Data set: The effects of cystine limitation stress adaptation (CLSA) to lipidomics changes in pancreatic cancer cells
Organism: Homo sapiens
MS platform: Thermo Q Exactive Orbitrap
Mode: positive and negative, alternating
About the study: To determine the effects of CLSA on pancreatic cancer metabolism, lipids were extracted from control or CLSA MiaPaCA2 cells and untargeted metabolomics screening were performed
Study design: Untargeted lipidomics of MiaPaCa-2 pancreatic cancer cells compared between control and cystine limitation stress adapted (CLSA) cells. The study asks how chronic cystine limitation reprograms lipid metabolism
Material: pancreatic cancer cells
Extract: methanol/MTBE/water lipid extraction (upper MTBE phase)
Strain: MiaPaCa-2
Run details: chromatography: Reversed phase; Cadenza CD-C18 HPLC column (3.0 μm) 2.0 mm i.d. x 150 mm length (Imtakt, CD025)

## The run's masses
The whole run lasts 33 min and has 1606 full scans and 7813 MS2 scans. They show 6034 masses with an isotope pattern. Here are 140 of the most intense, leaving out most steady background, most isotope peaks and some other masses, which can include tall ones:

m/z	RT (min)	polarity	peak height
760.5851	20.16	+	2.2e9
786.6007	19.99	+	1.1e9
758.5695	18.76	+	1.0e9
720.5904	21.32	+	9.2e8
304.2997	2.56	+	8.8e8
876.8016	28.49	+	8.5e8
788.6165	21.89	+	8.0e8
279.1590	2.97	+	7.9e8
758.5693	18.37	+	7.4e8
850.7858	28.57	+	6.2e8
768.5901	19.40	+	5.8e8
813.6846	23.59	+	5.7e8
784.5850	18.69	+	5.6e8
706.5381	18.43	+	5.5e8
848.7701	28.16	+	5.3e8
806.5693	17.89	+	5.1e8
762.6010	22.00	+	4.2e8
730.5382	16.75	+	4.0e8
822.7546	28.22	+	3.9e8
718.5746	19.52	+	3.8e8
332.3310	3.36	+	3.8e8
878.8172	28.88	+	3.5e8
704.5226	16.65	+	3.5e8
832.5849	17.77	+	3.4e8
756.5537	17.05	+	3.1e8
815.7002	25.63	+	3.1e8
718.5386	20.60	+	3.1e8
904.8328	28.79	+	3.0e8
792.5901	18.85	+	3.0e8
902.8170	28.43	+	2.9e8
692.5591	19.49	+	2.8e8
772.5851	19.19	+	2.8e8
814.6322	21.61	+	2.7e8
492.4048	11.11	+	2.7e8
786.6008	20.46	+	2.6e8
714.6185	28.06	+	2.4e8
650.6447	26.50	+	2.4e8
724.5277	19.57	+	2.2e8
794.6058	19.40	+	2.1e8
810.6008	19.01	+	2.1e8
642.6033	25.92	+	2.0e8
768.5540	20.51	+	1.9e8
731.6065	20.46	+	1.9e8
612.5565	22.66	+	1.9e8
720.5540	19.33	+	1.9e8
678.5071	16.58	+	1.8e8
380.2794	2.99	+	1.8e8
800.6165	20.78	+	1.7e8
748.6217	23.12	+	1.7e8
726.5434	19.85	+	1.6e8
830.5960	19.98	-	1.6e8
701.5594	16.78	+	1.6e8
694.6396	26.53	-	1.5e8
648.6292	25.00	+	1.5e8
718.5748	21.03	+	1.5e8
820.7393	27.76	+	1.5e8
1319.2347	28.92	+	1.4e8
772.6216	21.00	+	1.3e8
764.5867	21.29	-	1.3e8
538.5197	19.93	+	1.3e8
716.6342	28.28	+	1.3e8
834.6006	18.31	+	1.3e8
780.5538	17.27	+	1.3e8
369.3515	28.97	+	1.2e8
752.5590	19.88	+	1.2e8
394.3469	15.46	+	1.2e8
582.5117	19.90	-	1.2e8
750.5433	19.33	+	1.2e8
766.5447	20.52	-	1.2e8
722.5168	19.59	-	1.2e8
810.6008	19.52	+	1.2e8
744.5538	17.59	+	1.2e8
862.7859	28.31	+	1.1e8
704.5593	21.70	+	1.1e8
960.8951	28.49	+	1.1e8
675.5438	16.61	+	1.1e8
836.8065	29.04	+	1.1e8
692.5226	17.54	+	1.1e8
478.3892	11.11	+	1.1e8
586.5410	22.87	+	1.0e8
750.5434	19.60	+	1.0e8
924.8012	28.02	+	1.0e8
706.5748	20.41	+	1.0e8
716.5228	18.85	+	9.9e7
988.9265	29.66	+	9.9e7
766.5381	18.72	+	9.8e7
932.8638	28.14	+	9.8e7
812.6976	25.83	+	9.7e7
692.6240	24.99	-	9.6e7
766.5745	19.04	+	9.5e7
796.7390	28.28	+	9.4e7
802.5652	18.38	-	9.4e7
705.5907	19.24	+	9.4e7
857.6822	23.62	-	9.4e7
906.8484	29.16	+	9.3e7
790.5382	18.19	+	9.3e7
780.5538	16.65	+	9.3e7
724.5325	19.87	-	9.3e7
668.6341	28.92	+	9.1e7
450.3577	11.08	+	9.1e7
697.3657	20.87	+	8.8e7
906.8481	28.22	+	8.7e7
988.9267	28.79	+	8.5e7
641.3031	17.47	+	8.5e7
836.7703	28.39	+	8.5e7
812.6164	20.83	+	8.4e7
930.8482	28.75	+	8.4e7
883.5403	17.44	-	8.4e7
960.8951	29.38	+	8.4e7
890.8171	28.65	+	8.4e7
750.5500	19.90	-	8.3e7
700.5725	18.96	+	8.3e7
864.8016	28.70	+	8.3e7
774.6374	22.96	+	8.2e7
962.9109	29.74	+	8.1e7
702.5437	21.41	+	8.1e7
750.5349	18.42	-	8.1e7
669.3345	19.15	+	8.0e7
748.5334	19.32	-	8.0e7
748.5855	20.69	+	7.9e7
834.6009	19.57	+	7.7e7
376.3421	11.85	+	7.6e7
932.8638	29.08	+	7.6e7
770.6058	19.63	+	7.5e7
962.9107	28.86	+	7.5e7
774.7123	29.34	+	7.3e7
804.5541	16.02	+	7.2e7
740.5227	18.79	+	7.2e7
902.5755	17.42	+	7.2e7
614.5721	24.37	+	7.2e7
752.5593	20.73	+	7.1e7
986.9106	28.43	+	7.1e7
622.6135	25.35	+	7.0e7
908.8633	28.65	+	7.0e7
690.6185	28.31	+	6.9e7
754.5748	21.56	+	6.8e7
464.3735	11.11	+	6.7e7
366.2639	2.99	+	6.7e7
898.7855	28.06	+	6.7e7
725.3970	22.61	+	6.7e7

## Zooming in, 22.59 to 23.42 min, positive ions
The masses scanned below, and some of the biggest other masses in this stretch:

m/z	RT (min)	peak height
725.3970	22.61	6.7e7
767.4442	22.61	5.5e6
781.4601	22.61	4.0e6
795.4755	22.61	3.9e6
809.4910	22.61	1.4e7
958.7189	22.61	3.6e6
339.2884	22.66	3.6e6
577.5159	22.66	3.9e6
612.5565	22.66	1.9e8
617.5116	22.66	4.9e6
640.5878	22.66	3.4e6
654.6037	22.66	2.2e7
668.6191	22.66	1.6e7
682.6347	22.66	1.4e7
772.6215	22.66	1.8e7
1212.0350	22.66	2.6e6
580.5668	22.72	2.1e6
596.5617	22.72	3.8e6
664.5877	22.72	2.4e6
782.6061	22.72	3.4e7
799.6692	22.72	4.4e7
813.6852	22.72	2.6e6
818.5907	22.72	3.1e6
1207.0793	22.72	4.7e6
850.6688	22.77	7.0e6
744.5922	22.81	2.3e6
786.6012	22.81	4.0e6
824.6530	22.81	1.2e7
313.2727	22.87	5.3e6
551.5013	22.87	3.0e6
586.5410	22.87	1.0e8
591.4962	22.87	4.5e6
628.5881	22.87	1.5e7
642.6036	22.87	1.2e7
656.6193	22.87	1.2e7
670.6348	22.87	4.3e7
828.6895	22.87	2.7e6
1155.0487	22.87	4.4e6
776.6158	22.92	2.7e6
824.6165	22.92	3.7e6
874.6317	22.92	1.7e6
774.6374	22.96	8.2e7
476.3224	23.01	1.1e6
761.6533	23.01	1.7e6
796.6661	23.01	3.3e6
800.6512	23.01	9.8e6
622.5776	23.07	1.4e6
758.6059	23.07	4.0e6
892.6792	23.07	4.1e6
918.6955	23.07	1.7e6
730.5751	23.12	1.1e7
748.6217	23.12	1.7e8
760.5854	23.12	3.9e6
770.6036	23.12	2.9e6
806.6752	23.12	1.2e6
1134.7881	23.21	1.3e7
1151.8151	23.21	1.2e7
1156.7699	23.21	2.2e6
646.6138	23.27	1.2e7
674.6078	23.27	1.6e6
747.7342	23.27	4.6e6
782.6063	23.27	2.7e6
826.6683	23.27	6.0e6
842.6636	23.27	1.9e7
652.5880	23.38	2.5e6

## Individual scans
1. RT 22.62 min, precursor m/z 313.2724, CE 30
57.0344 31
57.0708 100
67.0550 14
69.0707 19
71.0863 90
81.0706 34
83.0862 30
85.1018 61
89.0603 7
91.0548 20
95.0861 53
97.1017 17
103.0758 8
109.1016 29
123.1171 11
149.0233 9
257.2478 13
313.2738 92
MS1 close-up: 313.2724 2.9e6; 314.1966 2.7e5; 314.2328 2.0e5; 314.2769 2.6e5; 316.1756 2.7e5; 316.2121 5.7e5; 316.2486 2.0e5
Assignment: [M+H-H2O]+ of MG 16:0, C19H38O4.
Peaks: 57.0344 C3H5O+ | 57.0708 C4H9+ | 67.0550 C5H7+ | 69.0707 C5H9+ | 71.0863 C5H11+ | 81.0706 C6H9+ | 83.0862 C6H11+ | 85.1018 C6H13+ | 91.0548 C7H7+ | 95.0861 C7H11+ | 97.1017 C7H13+ | 103.0758 C5H11O2+ | 109.1016 C8H13+ | 123.1171 C9H15+ (loss of C10H22O3) | 257.2478 C16H33O2+ (loss of C3H4O) | 313.2738 C19H37O3+ (precursor)

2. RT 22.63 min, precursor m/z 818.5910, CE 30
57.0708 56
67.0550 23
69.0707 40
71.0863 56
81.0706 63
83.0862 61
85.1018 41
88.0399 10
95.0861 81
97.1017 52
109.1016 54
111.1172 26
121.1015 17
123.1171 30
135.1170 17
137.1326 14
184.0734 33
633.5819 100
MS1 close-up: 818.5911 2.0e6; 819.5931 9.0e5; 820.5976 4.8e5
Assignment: Level 3: PS 38:1 | C44H84NO10P | [M+H]+.
Peaks: 57.0708 C4H9+ | 67.0550 C5H7+ | 69.0707 C5H9+ | 71.0863 C5H11+ | 81.0706 C6H9+ | 83.0862 C6H11+ | 85.1018 C6H13+ | 88.0399 C3H6NO2+ | 95.0861 C7H11+ | 97.1017 C7H13+ | 109.1016 C8H13+ | 111.1172 C8H15+ | 121.1015 C9H13+ | 123.1171 C9H15+ | 135.1170 C10H15+ | 137.1326 C10H17+ | 633.5819 C41H77O4+ (loss of C3H8NO6P)

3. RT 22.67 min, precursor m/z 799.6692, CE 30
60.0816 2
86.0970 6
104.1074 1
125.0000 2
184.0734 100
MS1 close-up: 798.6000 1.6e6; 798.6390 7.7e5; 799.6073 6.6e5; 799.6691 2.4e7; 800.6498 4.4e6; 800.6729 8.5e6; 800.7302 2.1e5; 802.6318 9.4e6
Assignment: sphingomyelin; SM 41:2;O2; C46H91N2O6P; [M+H]+.
Peaks: 86.0970 C5H12N+ | 184.0734 C5H15NO4P+

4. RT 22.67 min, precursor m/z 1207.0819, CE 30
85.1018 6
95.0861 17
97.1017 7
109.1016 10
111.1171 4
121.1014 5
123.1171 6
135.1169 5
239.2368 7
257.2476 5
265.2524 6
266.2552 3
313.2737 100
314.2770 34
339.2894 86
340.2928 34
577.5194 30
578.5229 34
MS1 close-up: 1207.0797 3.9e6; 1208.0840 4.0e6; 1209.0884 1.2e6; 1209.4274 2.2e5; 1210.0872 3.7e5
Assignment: Tentative composition C74H144NO10+.
Peaks: 85.1018 C6H13+ | 95.0861 C7H11+ | 97.1017 C7H13+ | 109.1016 C8H13+ | 121.1014 C9H13+ | 123.1171 C9H15+ | 135.1169 C10H15+ | 239.2368 C16H31O+ | 257.2476 C16H33O2+ | 265.2524 C18H33O+ | 313.2737 C19H37O3+ | 339.2894 C21H39O3+

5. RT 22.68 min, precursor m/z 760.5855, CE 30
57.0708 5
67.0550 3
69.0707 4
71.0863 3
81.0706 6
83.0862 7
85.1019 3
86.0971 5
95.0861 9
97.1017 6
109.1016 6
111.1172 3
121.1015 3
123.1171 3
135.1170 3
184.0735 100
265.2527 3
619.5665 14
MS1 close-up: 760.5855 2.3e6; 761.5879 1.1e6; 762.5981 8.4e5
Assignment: The ion is C42H83NO8P+. Likely class: Glycerophospholipids.
Peaks: 57.0708 C4H9+ | 69.0707 C5H9+ | 81.0706 C6H9+ | 83.0862 C6H11+ | 86.0971 C5H12N+ | 95.0861 C7H11+ | 97.1017 C7H13+ | 109.1016 C8H13+ | 184.0735 C5H15NO4P+ | 619.5665 C40H75O4+ (loss of C2H8NO4P)

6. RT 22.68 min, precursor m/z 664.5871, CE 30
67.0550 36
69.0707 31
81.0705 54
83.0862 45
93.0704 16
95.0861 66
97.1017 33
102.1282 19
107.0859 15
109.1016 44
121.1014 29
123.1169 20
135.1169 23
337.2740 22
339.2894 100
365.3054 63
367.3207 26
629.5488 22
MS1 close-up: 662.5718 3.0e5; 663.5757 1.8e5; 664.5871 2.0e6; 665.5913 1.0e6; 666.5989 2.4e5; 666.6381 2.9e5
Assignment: The ion is C41H78NO5+. Likely class: Glycerolipids.
Peaks: 67.0550 C5H7+ | 69.0707 C5H9+ | 81.0705 C6H9+ | 83.0862 C6H11+ | 93.0704 C7H9+ | 95.0861 C7H11+ | 97.1017 C7H13+ | 107.0859 C8H11+ | 109.1016 C8H13+ | 121.1014 C9H13+ | 123.1169 C9H15+ | 135.1169 C10H15+ | 337.2740 C21H37O3+ | 339.2894 C21H39O3+ | 365.3054 C23H41O3+ | 367.3207 C23H43O3+ | 629.5488 C41H73O4+ (loss of H2O + NH3)

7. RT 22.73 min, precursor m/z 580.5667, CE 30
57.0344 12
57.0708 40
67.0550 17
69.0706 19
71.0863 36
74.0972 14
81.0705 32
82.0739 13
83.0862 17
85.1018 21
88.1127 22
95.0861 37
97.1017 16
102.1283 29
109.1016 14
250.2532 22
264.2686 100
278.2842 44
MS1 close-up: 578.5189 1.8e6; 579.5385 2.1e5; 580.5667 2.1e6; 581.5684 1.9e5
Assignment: [M+H]+ of Cer 37:1;O2, C37H73NO3 (rule-based lipid annotation).
Peaks: 57.0344 C3H5O+ | 57.0708 C4H9+ | 67.0550 C5H7+ | 69.0706 C5H9+ | 71.0863 C5H11+ | 74.0972 C4H12N+ | 81.0705 C6H9+ | 83.0862 C6H11+ | 85.1018 C6H13+ | 88.1127 C5H14N+ | 95.0861 C7H11+ | 97.1017 C7H13+ | 102.1283 C6H16N+ | 109.1016 C8H13+ | 250.2532 C17H32N+ | 264.2686 C18H34N+ | 278.2842 C19H36N+

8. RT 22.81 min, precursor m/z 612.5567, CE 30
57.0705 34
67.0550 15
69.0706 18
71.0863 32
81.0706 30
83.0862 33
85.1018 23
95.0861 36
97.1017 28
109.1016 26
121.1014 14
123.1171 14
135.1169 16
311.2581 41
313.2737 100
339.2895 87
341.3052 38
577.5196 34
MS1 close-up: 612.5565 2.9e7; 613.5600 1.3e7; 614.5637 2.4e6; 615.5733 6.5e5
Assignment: Lipid: DG 34:1 (C37H70O5, [M+NH4]+).
Peaks: 57.0705 C4H9+ | 67.0550 C5H7+ | 69.0706 C5H9+ | 71.0863 C5H11+ | 81.0706 C6H9+ | 83.0862 C6H11+ | 85.1018 C6H13+ | 95.0861 C7H11+ | 97.1017 C7H13+ | 109.1016 C8H13+ | 121.1014 C9H13+ | 123.1171 C9H15+ | 135.1169 C10H15+ | 311.2581 C19H35O3+ | 313.2737 C19H37O3+ | 339.2895 C21H39O3+ | 341.3052 C21H41O3+ | 577.5196 C37H69O4+ (loss of H2O + NH3)

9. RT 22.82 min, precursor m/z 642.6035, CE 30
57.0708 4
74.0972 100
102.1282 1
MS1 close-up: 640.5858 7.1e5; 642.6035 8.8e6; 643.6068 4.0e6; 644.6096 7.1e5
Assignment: The ion is C39H80NO5+.
Peaks: 57.0708 C4H9+

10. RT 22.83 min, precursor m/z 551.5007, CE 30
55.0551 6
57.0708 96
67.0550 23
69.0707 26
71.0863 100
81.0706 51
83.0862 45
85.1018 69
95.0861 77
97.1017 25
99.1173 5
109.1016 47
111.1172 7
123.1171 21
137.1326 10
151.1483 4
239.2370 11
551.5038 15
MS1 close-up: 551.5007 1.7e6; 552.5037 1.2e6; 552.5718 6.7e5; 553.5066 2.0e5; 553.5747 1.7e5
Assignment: The ion is C35H67O4+. Likely class: Glycerolipids.
Peaks: 55.0551 C4H7+ | 57.0708 C4H9+ | 67.0550 C5H7+ | 69.0707 C5H9+ | 71.0863 C5H11+ | 81.0706 C6H9+ | 83.0862 C6H11+ | 85.1018 C6H13+ | 95.0861 C7H11+ | 97.1017 C7H13+ | 99.1173 C7H15+ | 109.1016 C8H13+ | 111.1172 C8H15+ | 123.1171 C9H15+ | 137.1326 C10H17+ | 239.2370 C16H31O+ | 551.5038 C35H67O4+ (precursor)

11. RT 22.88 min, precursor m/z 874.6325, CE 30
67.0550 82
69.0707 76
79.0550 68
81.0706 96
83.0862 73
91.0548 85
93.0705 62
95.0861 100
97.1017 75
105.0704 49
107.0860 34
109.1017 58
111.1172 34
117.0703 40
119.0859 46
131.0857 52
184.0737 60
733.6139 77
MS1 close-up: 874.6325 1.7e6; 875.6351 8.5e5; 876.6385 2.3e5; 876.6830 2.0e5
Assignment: The ion is C51H89NO8P+. Likely class: Glycerophospholipids.
Peaks: 67.0550 C5H7+ | 69.0707 C5H9+ | 79.0550 C6H7+ | 81.0706 C6H9+ | 83.0862 C6H11+ | 91.0548 C7H7+ | 93.0705 C7H9+ | 95.0861 C7H11+ | 97.1017 C7H13+ | 105.0704 C8H9+ | 107.0860 C8H11+ | 109.1017 C8H13+ | 111.1172 C8H15+ | 117.0703 C9H9+ | 119.0859 C9H11+ | 131.0857 C10H11+ | 184.0737 C5H15NO4P+ | 733.6139 C49H81O4+ (loss of C2H8NO4P)

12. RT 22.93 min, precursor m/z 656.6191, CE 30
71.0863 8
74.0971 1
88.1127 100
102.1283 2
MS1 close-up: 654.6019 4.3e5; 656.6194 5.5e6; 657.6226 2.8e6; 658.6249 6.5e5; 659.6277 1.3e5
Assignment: Tentative composition C40H82NO5+.
Peaks: 71.0863 C5H11+ | 88.1127 C5H14N+

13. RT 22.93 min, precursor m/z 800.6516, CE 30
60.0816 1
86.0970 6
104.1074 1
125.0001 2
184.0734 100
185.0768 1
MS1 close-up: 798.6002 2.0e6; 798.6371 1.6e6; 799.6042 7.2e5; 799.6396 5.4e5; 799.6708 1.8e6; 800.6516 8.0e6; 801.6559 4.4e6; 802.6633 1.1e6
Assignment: [M+H]+ of PC O-38:2, C46H90NO7P (rule-based lipid annotation). Only the total of carbons and double bonds is known.
Peaks: 86.0970 C5H12N+ | 184.0734 C5H15NO4P+

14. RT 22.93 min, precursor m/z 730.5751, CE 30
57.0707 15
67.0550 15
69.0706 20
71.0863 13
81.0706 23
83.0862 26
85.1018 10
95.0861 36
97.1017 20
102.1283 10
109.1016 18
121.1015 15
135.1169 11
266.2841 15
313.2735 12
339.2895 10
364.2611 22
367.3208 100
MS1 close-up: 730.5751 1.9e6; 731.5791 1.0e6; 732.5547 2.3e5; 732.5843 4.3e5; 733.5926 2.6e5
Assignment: The ion is C41H81NO7P+. Likely class: Glycerophospholipids.
Peaks: 57.0707 C4H9+ | 67.0550 C5H7+ | 69.0706 C5H9+ | 71.0863 C5H11+ | 81.0706 C6H9+ | 83.0862 C6H11+ | 85.1018 C6H13+ | 95.0861 C7H11+ | 97.1017 C7H13+ | 102.1283 C6H16N+ | 109.1016 C8H13+ | 121.1015 C9H13+ | 135.1169 C10H15+ | 266.2841 C18H36N+ | 313.2735 C19H37O3+ | 339.2895 C21H39O3+ | 364.2611 C18H39NO4P+ | 367.3208 C23H43O3+

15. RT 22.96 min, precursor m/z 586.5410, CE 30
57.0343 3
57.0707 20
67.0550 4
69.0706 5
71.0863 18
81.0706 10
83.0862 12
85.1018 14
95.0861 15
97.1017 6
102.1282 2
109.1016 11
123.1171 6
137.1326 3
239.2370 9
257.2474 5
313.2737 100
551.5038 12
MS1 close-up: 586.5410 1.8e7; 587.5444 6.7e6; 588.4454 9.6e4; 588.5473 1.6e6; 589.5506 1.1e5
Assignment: DG 16:0_16:0, C35H68O5, [M+NH4]+; diacylglycerol by its class-specific fragments.
Peaks: 57.0707 C4H9+ | 69.0706 C5H9+ | 71.0863 C5H11+ | 81.0706 C6H9+ | 83.0862 C6H11+ | 85.1018 C6H13+ | 95.0861 C7H11+ | 97.1017 C7H13+ | 109.1016 C8H13+ | 123.1171 C9H15+ | 239.2370 C16H31O+ | 257.2474 C16H33O2+ | 313.2737 C19H37O3+ | 551.5038 C35H67O4+ (loss of H2O + NH3)

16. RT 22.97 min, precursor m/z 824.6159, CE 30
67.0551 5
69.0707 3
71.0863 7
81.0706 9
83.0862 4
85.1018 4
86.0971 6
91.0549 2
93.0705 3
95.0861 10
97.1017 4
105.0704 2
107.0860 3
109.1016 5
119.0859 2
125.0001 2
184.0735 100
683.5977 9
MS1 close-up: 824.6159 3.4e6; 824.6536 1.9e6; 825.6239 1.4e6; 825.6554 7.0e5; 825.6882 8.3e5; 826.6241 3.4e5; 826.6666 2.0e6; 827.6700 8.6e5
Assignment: The ion is C47H87NO8P+. Likely class: Glycerophospholipids.
Peaks: 67.0551 C5H7+ | 71.0863 C5H11+ | 81.0706 C6H9+ | 85.1018 C6H13+ | 86.0971 C5H12N+ | 95.0861 C7H11+ | 109.1016 C8H13+ | 184.0735 C5H15NO4P+ | 683.5977 C45H79O4+ (loss of C2H8NO4P)

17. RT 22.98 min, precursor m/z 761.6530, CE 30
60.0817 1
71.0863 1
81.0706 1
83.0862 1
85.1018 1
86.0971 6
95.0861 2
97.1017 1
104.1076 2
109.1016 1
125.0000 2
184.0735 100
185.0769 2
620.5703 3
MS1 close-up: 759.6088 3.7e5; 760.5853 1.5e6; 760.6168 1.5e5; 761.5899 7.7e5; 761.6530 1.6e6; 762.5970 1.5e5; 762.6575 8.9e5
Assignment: Level 3: SM 38:0;O2 | C43H89N2O6P | [M+H]+.
Peaks: 86.0971 C5H12N+ | 184.0735 C5H15NO4P+

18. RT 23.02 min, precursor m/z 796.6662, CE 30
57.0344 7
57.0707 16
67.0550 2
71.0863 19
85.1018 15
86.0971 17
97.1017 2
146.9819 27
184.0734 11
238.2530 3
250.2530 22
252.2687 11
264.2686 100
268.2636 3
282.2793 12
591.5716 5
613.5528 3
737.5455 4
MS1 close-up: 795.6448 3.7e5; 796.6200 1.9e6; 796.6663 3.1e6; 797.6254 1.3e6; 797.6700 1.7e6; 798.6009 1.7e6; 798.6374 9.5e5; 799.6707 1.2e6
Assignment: Level 3: HexCer 18:1;O2/23:1 | C47H89NO8 | [M+H]+.
Peaks: 57.0344 C3H5O+ | 57.0707 C4H9+ | 71.0863 C5H11+ | 85.1018 C6H13+ | 250.2530 C17H32N+ | 252.2687 C17H34N+ | 264.2686 C18H34N+ | 282.2793 C18H36NO+ | 591.5716 C39H75O3+

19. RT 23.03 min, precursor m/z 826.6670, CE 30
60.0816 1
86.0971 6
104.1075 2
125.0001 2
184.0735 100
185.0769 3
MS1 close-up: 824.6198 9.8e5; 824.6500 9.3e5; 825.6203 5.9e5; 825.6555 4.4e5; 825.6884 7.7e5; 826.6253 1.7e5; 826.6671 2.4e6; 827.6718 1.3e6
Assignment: [M+H]+ of PC O-40:3, C48H92NO7P (rule-based lipid annotation).
Peaks: 86.0971 C5H12N+ | 184.0735 C5H15NO4P+

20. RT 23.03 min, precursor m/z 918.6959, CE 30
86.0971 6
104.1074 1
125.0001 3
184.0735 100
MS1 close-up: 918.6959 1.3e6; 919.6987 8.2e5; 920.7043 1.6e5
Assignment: C54H97NO8P+; most likely C54H96NO8P as [M+H]+. No structure assigned. Likely class: Glycerophospholipids.
Peaks: 86.0971 C5H12N+ | 184.0735 C5H15NO4P+

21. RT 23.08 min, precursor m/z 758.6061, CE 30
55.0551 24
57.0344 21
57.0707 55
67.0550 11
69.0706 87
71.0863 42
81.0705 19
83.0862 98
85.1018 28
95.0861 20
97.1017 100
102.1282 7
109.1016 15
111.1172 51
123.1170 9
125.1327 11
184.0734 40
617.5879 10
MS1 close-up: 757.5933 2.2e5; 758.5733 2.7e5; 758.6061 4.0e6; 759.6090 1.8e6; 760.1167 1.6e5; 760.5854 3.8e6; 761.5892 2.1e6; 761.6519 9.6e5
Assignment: The ion is C43H85NO7P+. Likely class: Glycerophospholipids.
Peaks: 55.0551 C4H7+ | 57.0344 C3H5O+ | 57.0707 C4H9+ | 67.0550 C5H7+ | 69.0706 C5H9+ | 71.0863 C5H11+ | 81.0705 C6H9+ | 83.0862 C6H11+ | 85.1018 C6H13+ | 95.0861 C7H11+ | 97.1017 C7H13+ | 102.1282 C6H16N+ | 109.1016 C8H13+ | 111.1172 C8H15+ | 123.1170 C9H15+ | 125.1327 C9H17+ | 184.0734 C5H15NO4P+ | 617.5879 C41H77O3+ (loss of C2H8NO4P)

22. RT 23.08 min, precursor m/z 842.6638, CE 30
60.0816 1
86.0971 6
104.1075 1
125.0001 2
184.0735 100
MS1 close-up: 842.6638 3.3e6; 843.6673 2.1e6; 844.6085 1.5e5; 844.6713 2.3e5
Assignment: Level 3: PC 40:2 | C48H92NO8P | [M+H]+.
Peaks: 86.0971 C5H12N+ | 184.0735 C5H15NO4P+

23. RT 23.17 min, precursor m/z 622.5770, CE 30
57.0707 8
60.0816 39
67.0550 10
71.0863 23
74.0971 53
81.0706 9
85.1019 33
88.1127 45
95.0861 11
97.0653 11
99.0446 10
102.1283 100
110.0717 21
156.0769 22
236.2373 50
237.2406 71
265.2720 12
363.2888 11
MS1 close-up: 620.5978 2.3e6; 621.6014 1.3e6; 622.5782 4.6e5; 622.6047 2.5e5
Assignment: The ion is C39H76NO4+. This scan alone may not settle the call.
Peaks: 57.0707 C4H9+ | 67.0550 C5H7+ | 71.0863 C5H11+ | 81.0706 C6H9+ | 85.1019 C6H13+ | 95.0861 C7H11+ | 97.0653 C6H9O+ | 99.0446 C5H7O2+ | 236.2373 C16H30N+

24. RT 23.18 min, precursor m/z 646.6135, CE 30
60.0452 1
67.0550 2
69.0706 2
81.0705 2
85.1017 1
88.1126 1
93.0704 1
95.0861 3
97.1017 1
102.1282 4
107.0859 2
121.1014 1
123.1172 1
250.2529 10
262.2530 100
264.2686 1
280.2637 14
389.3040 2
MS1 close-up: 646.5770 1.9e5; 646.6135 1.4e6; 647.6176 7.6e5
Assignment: C42H80NO3+; most likely C42H79NO3 as [M+H]+. No structure assigned. Likely class: Fatty Acyls.
Peaks: 102.1282 C6H16N+ | 250.2529 C17H32N+ | 262.2530 C18H32N+ | 280.2637 C18H34NO+

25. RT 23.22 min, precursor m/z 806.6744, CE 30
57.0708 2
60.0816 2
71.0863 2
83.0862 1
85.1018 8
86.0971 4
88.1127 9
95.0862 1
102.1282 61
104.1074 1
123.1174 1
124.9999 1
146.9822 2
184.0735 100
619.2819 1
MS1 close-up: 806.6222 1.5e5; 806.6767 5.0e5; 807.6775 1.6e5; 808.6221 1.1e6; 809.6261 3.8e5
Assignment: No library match. Formula: undetermined. Fragments with one fitting formula: 102.1282 C6H16N+, 88.1127 C5H14N+, 85.1018 C6H13+.

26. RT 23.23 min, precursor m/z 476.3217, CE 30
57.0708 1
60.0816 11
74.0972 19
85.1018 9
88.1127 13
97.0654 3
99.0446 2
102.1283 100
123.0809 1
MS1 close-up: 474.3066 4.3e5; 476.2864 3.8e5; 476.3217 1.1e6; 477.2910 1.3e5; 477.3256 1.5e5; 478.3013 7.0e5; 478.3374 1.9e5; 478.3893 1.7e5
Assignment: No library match. Tentative formulas, best first: C24H46NO8+, score 0.80. If C24H46NO8+: fragment formulas: 102.1283 C6H16N+, 88.1127 C5H14N+, 85.1018 C6H13+, 74.0972 C4H12N+, 60.0816 C3H10N+.

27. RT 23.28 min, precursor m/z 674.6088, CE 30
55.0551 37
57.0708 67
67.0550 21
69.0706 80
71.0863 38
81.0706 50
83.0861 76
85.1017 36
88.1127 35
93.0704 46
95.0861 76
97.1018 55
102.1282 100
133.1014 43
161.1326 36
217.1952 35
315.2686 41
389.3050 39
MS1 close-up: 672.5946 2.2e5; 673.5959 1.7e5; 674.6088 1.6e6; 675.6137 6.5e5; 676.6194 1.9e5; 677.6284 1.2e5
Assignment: The ion is C43H80NO4+. Likely class: Glycerolipids.
Peaks: 55.0551 C4H7+ | 57.0708 C4H9+ | 67.0550 C5H7+ | 69.0706 C5H9+ | 71.0863 C5H11+ | 81.0706 C6H9+ | 83.0861 C6H11+ | 85.1017 C6H13+ | 93.0704 C7H9+ | 95.0861 C7H11+ | 97.1018 C7H13+ | 133.1014 C10H13+ | 161.1326 C12H17+ | 217.1952 C16H25+ | 315.2686 C22H35O+ | 389.3050 C25H41O3+

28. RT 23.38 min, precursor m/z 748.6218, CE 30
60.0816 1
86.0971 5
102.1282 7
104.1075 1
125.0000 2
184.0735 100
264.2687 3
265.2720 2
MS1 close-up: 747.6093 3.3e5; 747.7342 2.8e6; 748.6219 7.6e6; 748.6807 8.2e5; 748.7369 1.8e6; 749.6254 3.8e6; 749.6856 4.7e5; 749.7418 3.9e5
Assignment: [M+H]+ of PC O-34:0, C42H86NO7P (rule-based lipid annotation).
Peaks: 86.0971 C5H12N+ | 102.1282 C6H16N+ | 184.0735 C5H15NO4P+

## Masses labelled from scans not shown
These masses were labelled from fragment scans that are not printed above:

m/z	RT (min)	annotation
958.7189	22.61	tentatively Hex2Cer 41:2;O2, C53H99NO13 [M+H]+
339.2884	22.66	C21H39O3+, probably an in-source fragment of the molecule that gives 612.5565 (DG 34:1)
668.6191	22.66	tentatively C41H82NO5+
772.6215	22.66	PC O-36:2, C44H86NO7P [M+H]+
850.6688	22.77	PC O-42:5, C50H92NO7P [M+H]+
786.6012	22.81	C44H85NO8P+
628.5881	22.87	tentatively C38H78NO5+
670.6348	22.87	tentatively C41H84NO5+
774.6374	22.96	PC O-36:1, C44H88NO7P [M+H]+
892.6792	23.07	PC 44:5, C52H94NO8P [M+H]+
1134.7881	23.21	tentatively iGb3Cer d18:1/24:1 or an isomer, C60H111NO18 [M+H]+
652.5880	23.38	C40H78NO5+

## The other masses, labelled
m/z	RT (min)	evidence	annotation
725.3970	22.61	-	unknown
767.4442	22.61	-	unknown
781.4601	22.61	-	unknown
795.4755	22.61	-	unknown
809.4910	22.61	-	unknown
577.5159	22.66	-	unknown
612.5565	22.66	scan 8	DG 34:1, C37H70O5 [M+NH4]+
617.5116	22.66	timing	probably [M+Na]+ of the molecule that gives 612.5565 (DG 34:1)
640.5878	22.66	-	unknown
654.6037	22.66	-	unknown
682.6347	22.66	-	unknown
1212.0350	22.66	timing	probably [2M+Na]+ of the molecule that gives 612.5565 (DG 34:1)
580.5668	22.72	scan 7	Cer 37:1;O2, C37H73NO3 [M+H]+
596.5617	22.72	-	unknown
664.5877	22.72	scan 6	C41H78NO5+
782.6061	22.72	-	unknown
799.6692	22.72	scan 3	SM 41:2;O2, C46H91N2O6P [M+H]+
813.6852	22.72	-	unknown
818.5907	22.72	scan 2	PS 38:1, C44H84NO10P [M+H]+
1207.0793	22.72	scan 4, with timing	probably [2M+NH4]+ of the molecule that gives 612.5565 (DG 34:1)
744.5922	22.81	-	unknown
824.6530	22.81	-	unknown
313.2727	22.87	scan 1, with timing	MG 16:0, C19H38O4 [M+H-H2O]+, though it may just be an in-source fragment of the molecule that gives 586.5410 (DG 16:0_16:0)
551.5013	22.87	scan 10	C35H67O4+
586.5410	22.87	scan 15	DG 16:0_16:0, C35H68O5 [M+NH4]+
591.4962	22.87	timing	probably [M+Na]+ of the molecule that gives 586.5410 (DG 16:0_16:0)
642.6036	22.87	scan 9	C39H80NO5+
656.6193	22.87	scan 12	tentatively C40H82NO5+
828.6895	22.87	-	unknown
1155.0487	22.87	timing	probably [2M+NH4]+ of the molecule that gives 586.5410 (DG 16:0_16:0)
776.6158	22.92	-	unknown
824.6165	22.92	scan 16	C47H87NO8P+
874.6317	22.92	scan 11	C51H89NO8P+
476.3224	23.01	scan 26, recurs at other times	unknown (perhaps background, or a peak's tail)
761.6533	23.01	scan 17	SM 38:0;O2, C43H89N2O6P [M+H]+
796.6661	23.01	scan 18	HexCer 18:1;O2/23:1, C47H89NO8 [M+H]+
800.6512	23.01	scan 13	PC O-38:2, C46H90NO7P [M+H]+
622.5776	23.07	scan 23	probably C39H76NO4+
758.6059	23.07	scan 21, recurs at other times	C43H85NO7P+ (perhaps background, or a peak's tail)
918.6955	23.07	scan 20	probably C54H96NO8P [M+H]+
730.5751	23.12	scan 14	C41H81NO7P+
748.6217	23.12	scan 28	PC O-34:0, C42H86NO7P [M+H]+
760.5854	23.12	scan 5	C42H83NO8P+
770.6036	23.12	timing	probably [M+Na]+ of the molecule that gives 748.6217 (PC O-34:0)
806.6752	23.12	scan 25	unknown
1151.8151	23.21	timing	probably [M+NH4]+ of the molecule that gives 1134.7881 (tentatively iGb3Cer d18:1/24:1 or an isomer)
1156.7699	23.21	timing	probably [M+Na]+ of the molecule that gives 1134.7881 (tentatively iGb3Cer d18:1/24:1 or an isomer)
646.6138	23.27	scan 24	probably C42H79NO3 [M+H]+
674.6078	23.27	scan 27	C43H80NO4+
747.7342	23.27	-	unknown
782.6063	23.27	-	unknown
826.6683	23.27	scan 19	PC O-40:3, C48H92NO7P [M+H]+
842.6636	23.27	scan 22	PC 40:2, C48H92NO8P [M+H]+

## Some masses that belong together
- At 22.66 min, 5 masses probably come from one molecule, DG 34:1 (C37H70O5): 612.5565 [M+NH4]+, 617.5116 [M+Na]+, 1212.0350 [2M+Na]+, 1207.0793 [2M+NH4]+ and 339.2884 fragment.
- At 22.87 min, 3 masses probably come from one molecule, DG 16:0_16:0 (C35H68O5): 586.5410 [M+NH4]+, 591.4962 [M+Na]+ and 1155.0487 [2M+NH4]+.
- At 23.12 min, 2 masses probably come from one molecule, PC O-34:0 (C42H86NO7P): 748.6217 [M+H]+ and 770.6036 [M+Na]+.
- At 23.21 min, 3 masses probably come from one molecule, tentatively iGb3Cer d18:1/24:1 or an isomer (C60H111NO18): 1134.7881 [M+H]+, 1156.7699 [M+Na]+ and 1151.8151 [M+NH4]+.